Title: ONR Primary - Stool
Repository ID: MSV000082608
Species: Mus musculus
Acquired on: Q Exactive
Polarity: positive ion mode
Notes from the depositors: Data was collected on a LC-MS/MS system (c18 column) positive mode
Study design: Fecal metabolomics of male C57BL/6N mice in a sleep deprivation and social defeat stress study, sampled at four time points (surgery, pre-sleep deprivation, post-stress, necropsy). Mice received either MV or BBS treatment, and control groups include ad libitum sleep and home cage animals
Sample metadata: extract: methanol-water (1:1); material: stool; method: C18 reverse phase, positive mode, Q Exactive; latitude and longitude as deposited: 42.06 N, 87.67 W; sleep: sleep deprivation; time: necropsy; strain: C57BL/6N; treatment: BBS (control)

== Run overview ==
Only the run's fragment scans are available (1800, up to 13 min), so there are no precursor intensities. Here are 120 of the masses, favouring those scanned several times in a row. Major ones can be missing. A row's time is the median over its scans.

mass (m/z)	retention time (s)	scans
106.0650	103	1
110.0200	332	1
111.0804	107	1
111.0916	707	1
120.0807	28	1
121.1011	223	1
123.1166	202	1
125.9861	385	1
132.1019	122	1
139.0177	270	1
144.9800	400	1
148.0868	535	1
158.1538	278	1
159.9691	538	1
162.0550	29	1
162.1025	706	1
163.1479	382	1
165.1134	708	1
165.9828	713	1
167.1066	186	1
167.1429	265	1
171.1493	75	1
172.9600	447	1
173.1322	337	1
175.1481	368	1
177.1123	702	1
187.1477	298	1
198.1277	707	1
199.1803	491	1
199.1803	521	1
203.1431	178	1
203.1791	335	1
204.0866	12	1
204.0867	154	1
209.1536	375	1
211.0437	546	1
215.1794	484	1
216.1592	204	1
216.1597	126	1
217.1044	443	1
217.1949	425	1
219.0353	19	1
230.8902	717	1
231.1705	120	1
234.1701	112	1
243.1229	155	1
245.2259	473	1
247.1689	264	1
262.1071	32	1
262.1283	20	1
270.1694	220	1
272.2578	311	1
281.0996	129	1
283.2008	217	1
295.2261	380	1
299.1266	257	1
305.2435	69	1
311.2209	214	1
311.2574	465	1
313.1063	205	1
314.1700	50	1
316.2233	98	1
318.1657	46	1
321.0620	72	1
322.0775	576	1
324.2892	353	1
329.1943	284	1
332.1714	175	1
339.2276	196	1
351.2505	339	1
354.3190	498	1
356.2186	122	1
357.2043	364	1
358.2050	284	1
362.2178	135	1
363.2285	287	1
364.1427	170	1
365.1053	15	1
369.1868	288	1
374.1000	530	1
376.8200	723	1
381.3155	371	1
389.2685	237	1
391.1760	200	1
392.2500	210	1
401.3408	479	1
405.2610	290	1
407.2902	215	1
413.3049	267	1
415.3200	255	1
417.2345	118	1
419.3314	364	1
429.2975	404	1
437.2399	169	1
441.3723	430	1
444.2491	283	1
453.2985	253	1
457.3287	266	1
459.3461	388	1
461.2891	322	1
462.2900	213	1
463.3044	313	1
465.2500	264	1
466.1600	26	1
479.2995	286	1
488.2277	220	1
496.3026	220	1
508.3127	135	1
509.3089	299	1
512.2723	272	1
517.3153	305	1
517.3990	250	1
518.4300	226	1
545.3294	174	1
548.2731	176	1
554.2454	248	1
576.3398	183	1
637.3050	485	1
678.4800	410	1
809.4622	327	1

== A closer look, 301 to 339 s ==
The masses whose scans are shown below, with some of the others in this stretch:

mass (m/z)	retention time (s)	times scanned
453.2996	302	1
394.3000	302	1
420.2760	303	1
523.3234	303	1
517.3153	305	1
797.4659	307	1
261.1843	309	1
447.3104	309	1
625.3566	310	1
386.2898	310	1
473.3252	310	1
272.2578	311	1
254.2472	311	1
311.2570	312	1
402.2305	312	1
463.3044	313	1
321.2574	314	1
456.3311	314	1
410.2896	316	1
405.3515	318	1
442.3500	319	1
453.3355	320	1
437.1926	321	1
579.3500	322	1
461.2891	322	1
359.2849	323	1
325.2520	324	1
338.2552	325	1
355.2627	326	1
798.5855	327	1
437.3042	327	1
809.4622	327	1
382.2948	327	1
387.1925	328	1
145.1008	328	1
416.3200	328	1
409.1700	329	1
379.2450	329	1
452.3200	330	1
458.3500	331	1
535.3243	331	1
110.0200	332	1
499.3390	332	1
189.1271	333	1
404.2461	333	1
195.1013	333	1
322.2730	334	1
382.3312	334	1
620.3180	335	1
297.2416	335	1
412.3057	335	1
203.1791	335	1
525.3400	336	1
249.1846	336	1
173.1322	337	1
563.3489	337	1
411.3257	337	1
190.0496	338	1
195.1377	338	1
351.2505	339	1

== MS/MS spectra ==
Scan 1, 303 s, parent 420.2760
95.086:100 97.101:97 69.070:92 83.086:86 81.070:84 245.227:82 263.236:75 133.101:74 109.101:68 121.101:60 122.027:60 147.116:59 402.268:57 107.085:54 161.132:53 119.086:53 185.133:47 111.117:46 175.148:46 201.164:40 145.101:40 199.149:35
C21H42NO5S+; most likely C21H41NO5S as [M+H]+. No structure assigned. Estimated probability 0.97.
Peak assignments: 402.268 = C21H40NO4S+ (H2O lost); 263.236 = C18H31O+; 245.227 = C18H29+; 201.164 = C15H21+; 199.149 = C15H19+; 185.133 = C14H17+; 175.148 = C13H19+; 161.132 = C12H17+; 147.116 = C11H15+; 145.101 = C11H13+; 133.101 = C10H13+; 122.027 = C3H8NO2S+; 121.101 = C9H13+; 119.086 = C9H11+; 111.117 = C8H15+; 109.101 = C8H13+; 107.085 = C8H11+; 97.101 = C7H13+; 95.086 = C7H11+; 83.086 = C6H11+; 81.070 = C6H9+; 69.070 = C5H9+

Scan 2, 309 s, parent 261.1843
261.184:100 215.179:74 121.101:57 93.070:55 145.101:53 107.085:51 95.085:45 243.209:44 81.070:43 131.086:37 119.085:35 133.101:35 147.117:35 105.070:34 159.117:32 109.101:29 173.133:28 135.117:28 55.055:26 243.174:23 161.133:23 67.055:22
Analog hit: Androsterone | CC12CCC3C(CCC4CC(O)CCC43C)C1CCC2=O | [M+H]+ | delta -30.0470 | -C2H6. Ion C17H25O2+, neutral C17H24O2. The scaffold is a hypothesis.
Peak assignments: 261.184 = precursor; 215.179 = C16H23+ (CH2O2 lost); 173.133 = C13H17+ (C4H8O2 lost); 161.133 = C12H17+; 159.117 = C12H15+; 147.117 = C11H15+; 145.101 = C11H13+; 135.117 = C10H15+; 133.101 = C10H13+; 131.086 = C10H11+; 121.101 = C9H13+; 119.085 = C9H11+; 109.101 = C8H13+; 107.085 = C8H11+; 105.070 = C8H9+; 95.085 = C7H11+; 93.070 = C7H9+; 81.070 = C6H9+; 67.055 = C5H7+; 55.055 = C4H7+

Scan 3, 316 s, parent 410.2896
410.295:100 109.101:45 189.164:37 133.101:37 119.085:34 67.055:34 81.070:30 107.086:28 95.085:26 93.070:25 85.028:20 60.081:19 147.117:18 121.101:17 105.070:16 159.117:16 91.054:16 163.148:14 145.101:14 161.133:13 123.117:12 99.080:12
acylcarnitine; CAR 16:3;O; C23H39NO5; [M+H]+. Only the carbons, unsaturation and extra oxygens of the chain are known.
Peak assignments: 410.295 = precursor; 189.164 = C14H21+; 163.148 = C12H19+; 161.133 = C12H17+; 159.117 = C12H15+; 147.117 = C11H15+; 145.101 = C11H13+; 133.101 = C10H13+; 123.117 = C9H15+; 121.101 = C9H13+; 119.085 = C9H11+; 109.101 = C8H13+; 107.086 = C8H11+; 105.070 = C8H9+; 99.080 = C6H11O+; 95.085 = C7H11+; 93.070 = C7H9+; 91.054 = C7H7+; 85.028 = C4H5O2+; 81.070 = C6H9+; 67.055 = C5H7+; 60.081 = C3H10N+

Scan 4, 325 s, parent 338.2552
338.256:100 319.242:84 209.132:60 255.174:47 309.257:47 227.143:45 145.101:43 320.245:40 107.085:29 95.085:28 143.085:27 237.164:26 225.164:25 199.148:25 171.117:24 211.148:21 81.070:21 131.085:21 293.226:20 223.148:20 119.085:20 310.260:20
Tentative composition C24H33O+. The selected precursor is its M+1 isotope peak. Estimated probability 0.68.

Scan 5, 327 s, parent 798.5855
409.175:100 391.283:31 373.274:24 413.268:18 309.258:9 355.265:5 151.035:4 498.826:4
Tentative composition C48H80NO8+. This ion alone may not settle the call. Estimated probability 0.55.
Peak assignments: 413.268 = C26H37O4+; 409.175 = C20H27NO8+•; 391.283 = C24H39O4+; 373.274 = C24H37O3+; 355.265 = C24H35O2+; 309.258 = C23H33+

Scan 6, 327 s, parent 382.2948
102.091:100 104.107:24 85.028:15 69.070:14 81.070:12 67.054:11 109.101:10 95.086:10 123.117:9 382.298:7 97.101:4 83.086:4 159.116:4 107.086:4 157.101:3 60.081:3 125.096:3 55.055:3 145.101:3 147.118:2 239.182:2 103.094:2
Composition C22H40NO4+; not identified further. Estimated probability 0.97.
Peak assignments: 382.298 = precursor; 123.117 = C9H15+; 109.101 = C8H13+; 104.107 = C5H14NO+; 102.091 = C5H12NO+; 97.101 = C7H13+; 95.086 = C7H11+; 85.028 = C4H5O2+; 81.070 = C6H9+; 69.070 = C5H9+; 67.054 = C5H7+

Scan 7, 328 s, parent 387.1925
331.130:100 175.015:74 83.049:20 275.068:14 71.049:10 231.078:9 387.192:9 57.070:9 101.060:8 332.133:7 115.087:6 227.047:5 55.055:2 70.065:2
Tentative composition C21H27N2O5+. Estimated probability 0.75.
Peak assignments: 387.192 = precursor; 331.130 = C17H19N2O5+ (C4H8 lost); 115.087 = C5H11N2O+; 101.060 = C5H9O2+; 83.049 = C5H7O+; 71.049 = C4H7O+; 57.070 = C4H9+

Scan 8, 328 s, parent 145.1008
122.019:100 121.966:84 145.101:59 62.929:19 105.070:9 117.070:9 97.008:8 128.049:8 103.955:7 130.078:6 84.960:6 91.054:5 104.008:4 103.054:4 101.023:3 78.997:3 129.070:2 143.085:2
Tentative composition C11H13+. May be an in-source fragment. Much of the strong signal is not assigned to this ion.

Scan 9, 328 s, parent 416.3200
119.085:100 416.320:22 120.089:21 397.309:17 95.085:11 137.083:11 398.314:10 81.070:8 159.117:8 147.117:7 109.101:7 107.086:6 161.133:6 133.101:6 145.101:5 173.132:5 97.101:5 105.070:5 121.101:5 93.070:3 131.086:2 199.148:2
Small ions: 161.133 C12H17+, 159.117 C12H15+, 147.117 C11H15+, 145.101 C11H13+, 133.101 C10H13+, 119.085 C9H11+, 109.101 C8H13+, 107.086 C8H11+, 95.085 C7H11+, 81.070 C6H9+. Ranked ion formulas (unconfirmed): C23H46NO3S+ 0.09.

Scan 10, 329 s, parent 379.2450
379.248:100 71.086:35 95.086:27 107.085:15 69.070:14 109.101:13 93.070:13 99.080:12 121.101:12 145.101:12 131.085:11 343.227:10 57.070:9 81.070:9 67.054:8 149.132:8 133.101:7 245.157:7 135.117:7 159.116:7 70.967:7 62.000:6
Small ions: 159.116 C12H15+, 149.132 C11H17+, 145.101 C11H13+, 135.117 C10H15+, 133.101 C10H13+, 131.085 C10H11+, 121.101 C9H13+, 109.101 C8H13+, 107.085 C8H11+, 99.080 C6H11O+, 95.086 C7H11+, 93.070 C7H9+, 81.070 C6H9+, 71.086 C5H11+, 69.070 C5H9+, 67.054 C5H7+, 57.070 C4H9+.

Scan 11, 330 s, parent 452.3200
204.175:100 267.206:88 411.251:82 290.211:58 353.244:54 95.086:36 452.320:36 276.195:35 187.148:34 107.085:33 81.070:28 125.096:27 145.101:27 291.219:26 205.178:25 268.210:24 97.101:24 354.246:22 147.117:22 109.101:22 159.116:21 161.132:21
Tentative composition C25H43N2O5+. The selected precursor is its M+1 isotope peak. Estimated probability 0.67.

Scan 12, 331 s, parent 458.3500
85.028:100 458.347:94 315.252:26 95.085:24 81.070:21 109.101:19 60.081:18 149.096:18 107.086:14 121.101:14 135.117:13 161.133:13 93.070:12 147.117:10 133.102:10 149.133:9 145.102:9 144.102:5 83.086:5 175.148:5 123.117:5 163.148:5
A weak lead: CAR 18:1;O2, C25H47NO6, [M+H]+. Estimated probability 0.79.
Peak assignments: 458.347 = precursor; 315.252 = C18H35O4+; 175.148 = C13H19+; 163.148 = C12H19+; 161.133 = C12H17+; 149.133 = C11H17+; 149.096 = C10H13O+; 147.117 = C11H15+; 145.102 = C11H13+; 144.102 = C7H14NO2+; 135.117 = C10H15+; 133.102 = C10H13+; 123.117 = C9H15+; 121.101 = C9H13+; 109.101 = C8H13+; 107.086 = C8H11+; 95.085 = C7H11+; 93.070 = C7H9+; 85.028 = C4H5O2+; 83.086 = C6H11+; 81.070 = C6H9+; 60.081 = C3H10N+

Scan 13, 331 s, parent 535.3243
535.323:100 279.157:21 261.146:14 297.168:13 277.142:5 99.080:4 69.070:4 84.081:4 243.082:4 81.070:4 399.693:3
Small ions: 99.080 C6H11O+, 84.081 C5H10N+, 81.070 C6H9+, 69.070 C5H9+.

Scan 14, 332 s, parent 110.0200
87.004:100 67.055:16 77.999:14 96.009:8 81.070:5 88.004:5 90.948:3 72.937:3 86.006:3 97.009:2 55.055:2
Not annotated.

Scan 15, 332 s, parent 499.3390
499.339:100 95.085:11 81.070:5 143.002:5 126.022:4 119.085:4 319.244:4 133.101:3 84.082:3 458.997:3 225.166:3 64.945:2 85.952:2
Small ions: 133.101 C10H13+, 119.085 C9H11+, 95.085 C7H11+, 81.070 C6H9+.

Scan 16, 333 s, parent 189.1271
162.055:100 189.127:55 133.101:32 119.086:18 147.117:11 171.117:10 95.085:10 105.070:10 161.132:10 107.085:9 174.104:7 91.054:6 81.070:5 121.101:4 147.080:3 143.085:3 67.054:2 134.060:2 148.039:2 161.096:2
Composition C13H17O+; not identified further.

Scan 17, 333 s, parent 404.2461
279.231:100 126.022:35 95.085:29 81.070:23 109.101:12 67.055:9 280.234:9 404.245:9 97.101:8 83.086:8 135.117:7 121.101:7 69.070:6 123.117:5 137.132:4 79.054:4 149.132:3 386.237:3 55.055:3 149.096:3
A weak lead: FA 18:2;O amide of taurine, C20H37NO5S, [M+H]+. Estimated probability 0.68.
Peak assignments: 404.245 = precursor; 279.231 = C18H31O2+; 135.117 = C10H15+; 126.022 = C2H8NO3S+; 123.117 = C9H15+; 121.101 = C9H13+; 109.101 = C8H13+; 97.101 = C7H13+; 95.085 = C7H11+; 83.086 = C6H11+; 81.070 = C6H9+; 69.070 = C5H9+; 67.055 = C5H7+

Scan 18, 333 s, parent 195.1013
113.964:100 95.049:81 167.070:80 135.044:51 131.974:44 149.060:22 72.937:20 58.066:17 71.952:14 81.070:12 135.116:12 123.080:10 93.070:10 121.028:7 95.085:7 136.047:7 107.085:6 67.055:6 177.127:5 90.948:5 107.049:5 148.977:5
C11H15O3+; most likely C11H14O3 as [M+H]+. No structure assigned. Estimated probability 0.78.
Peak assignments: 167.070 = C9H11O3+ (C2H4 lost); 149.060 = C9H9O2+ (C2H6O lost); 135.044 = C8H7O2+ (C3H8O lost); 123.080 = C8H11O+ (C3H4O2 lost); 121.028 = C7H5O2+ (C4H10O lost); 107.085 = C8H11+ (C3H4O3 lost); 107.049 = C7H7O+ (C4H8O2 lost); 95.085 = C7H11+; 95.049 = C6H7O+; 93.070 = C7H9+; 81.070 = C6H9+; 67.055 = C5H7+
Possible structures for C11H14O3 [M+H]+ (probability): Ethyl 4-ethoxybenzoate, CCOC(=O)c1ccc(OCC)cc1, p=0.44; not listed, p=0.56

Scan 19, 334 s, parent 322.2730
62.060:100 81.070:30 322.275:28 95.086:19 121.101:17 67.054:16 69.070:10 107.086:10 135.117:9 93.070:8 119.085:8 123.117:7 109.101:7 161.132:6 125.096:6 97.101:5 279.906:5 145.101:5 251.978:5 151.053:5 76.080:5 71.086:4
A weak lead: NAE 18:3, C20H35NO2, [M+H]+. Estimated probability 0.94.
Peak assignments: 322.275 = precursor; 161.132 = C12H17+; 145.101 = C11H13+; 135.117 = C10H15+; 125.096 = C8H13O+; 123.117 = C9H15+; 121.101 = C9H13+; 119.085 = C9H11+; 109.101 = C8H13+; 107.086 = C8H11+; 97.101 = C7H13+; 95.086 = C7H11+; 93.070 = C7H9+; 81.070 = C6H9+; 71.086 = C5H11+; 69.070 = C5H9+; 67.054 = C5H7+; 62.060 = C2H8NO+

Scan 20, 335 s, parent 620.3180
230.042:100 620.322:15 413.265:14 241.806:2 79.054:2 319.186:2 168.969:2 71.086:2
Tentative composition C29H51NO11P+. This ion alone may not settle the call. Estimated probability 0.67.
Peak assignments: 620.322 = precursor; 413.265 = C19H42O7P+; 230.042 = C5H13NO7P+

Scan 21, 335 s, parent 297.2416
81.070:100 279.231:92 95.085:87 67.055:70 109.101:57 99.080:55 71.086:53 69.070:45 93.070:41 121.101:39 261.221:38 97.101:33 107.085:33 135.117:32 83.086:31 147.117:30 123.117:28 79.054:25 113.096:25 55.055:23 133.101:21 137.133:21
A weak lead: FA 18:1;O2, C18H34O4, [M+H-H2O]+. Estimated probability 0.54.
Peak assignments: 279.231 = C18H31O2+ (H2O lost); 261.221 = C18H29O+ (2 H2O lost); 147.117 = C11H15+; 137.133 = C10H17+; 135.117 = C10H15+; 133.101 = C10H13+; 123.117 = C9H15+; 121.101 = C9H13+; 113.096 = C7H13O+; 109.101 = C8H13+; 107.085 = C8H11+; 99.080 = C6H11O+; 97.101 = C7H13+; 95.085 = C7H11+; 93.070 = C7H9+; 83.086 = C6H11+; 81.070 = C6H9+; 79.054 = C6H7+; 71.086 = C5H11+; 69.070 = C5H9+; 67.055 = C5H7+; 55.055 = C4H7+

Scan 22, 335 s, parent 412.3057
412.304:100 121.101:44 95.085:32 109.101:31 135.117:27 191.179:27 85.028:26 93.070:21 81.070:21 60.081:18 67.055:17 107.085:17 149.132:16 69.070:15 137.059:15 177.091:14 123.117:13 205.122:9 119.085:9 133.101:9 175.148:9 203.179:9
CAR 16:2;O, C23H41NO5, [M+H]+; acylcarnitine by its class-specific fragments. Only the carbons, unsaturation and extra oxygens of the chain are known.
Peak assignments: 412.304 = precursor; 205.122 = C13H17O2+; 203.179 = C15H23+; 191.179 = C14H23+; 177.091 = C11H13O2+; 175.148 = C13H19+; 149.132 = C11H17+; 137.059 = C8H9O2+; 135.117 = C10H15+; 133.101 = C10H13+; 123.117 = C9H15+; 121.101 = C9H13+; 119.085 = C9H11+; 109.101 = C8H13+; 107.085 = C8H11+; 95.085 = C7H11+; 93.070 = C7H9+; 85.028 = C4H5O2+; 81.070 = C6H9+; 69.070 = C5H9+; 67.055 = C5H7+; 60.081 = C3H10N+

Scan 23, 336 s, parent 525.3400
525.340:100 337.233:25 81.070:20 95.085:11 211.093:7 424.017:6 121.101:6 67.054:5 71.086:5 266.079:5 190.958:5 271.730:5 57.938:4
Small ions: 121.101 C9H13+, 95.085 C7H11+, 81.070 C6H9+, 71.086 C5H11+, 67.054 C5H7+. Ranked ion formulas (unconfirmed): C27H50NaO8+ 0.29.

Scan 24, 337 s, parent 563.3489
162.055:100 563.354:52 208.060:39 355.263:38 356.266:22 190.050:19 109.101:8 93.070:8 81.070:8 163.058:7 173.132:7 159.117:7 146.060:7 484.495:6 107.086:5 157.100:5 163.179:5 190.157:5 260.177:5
Small ions: 173.132 C13H17+, 159.117 C12H15+, 109.101 C8H13+, 107.086 C8H11+, 93.070 C7H9+, 81.070 C6H9+.

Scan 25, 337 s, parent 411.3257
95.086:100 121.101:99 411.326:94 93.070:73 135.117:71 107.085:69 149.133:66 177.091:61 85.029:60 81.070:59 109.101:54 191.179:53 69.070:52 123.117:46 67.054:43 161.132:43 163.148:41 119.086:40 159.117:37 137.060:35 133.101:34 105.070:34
Composition C28H43O2+; not identified further. A better scan would help confirm this. Estimated probability 0.97.
Peak assignments: 411.326 = precursor; 191.179 = C14H23+; 177.091 = C11H13O2+; 163.148 = C12H19+; 161.132 = C12H17+; 159.117 = C12H15+; 149.133 = C11H17+; 137.060 = C8H9O2+; 135.117 = C10H15+; 133.101 = C10H13+; 123.117 = C9H15+; 121.101 = C9H13+; 119.086 = C9H11+; 109.101 = C8H13+; 107.085 = C8H11+; 105.070 = C8H9+; 95.086 = C7H11+; 93.070 = C7H9+; 85.029 = C4H5O2+; 81.070 = C6H9+; 69.070 = C5H9+; 67.054 = C5H7+

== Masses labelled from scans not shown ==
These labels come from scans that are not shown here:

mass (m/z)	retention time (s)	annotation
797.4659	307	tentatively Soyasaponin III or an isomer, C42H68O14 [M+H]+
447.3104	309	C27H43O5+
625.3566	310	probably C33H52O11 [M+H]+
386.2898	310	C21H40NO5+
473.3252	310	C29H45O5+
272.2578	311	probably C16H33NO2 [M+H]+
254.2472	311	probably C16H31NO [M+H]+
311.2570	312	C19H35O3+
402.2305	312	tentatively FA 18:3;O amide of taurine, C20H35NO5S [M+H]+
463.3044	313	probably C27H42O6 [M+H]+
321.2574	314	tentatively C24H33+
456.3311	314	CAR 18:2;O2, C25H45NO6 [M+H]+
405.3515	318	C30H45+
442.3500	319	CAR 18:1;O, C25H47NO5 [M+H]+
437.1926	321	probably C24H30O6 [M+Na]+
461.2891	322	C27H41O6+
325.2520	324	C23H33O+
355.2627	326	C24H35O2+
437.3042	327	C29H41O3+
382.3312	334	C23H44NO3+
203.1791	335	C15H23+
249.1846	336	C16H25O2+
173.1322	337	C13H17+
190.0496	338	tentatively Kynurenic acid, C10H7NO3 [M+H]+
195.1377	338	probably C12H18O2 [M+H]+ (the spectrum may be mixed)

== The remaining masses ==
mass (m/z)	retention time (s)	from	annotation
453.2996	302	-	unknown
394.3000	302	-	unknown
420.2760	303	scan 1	probably C21H41NO5S [M+H]+
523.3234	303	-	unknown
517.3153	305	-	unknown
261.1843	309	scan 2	probably C17H24O2 [M+H]+
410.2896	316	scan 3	CAR 16:3;O, C23H39NO5 [M+H]+
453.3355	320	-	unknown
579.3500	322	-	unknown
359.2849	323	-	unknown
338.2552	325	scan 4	perhaps an isotope peak of C24H33O+
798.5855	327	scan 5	tentatively C48H80NO8+
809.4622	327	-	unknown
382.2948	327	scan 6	C22H40NO4+
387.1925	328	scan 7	tentatively C21H27N2O5+
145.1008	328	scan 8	tentatively C11H13+ (the spectrum may be mixed)
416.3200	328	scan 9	unknown
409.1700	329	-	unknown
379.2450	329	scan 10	unknown
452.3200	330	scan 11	perhaps an isotope peak of C25H43N2O5+
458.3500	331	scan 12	tentatively CAR 18:1;O2, C25H47NO6 [M+H]+
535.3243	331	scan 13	unknown
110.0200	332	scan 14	unknown
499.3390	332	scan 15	unknown
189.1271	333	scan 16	probably C13H17O+
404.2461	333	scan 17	tentatively FA 18:2;O amide of taurine, C20H37NO5S [M+H]+
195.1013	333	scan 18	probably C11H14O3 [M+H]+
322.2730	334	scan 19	tentatively NAE 18:3, C20H35NO2 [M+H]+
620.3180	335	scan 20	tentatively C29H51NO11P+
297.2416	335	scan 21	tentatively FA 18:1;O2, C18H34O4 [M+H-H2O]+
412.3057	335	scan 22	CAR 16:2;O, C23H41NO5 [M+H]+
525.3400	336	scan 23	unknown
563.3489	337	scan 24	unknown
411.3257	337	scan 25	probably C28H43O2+
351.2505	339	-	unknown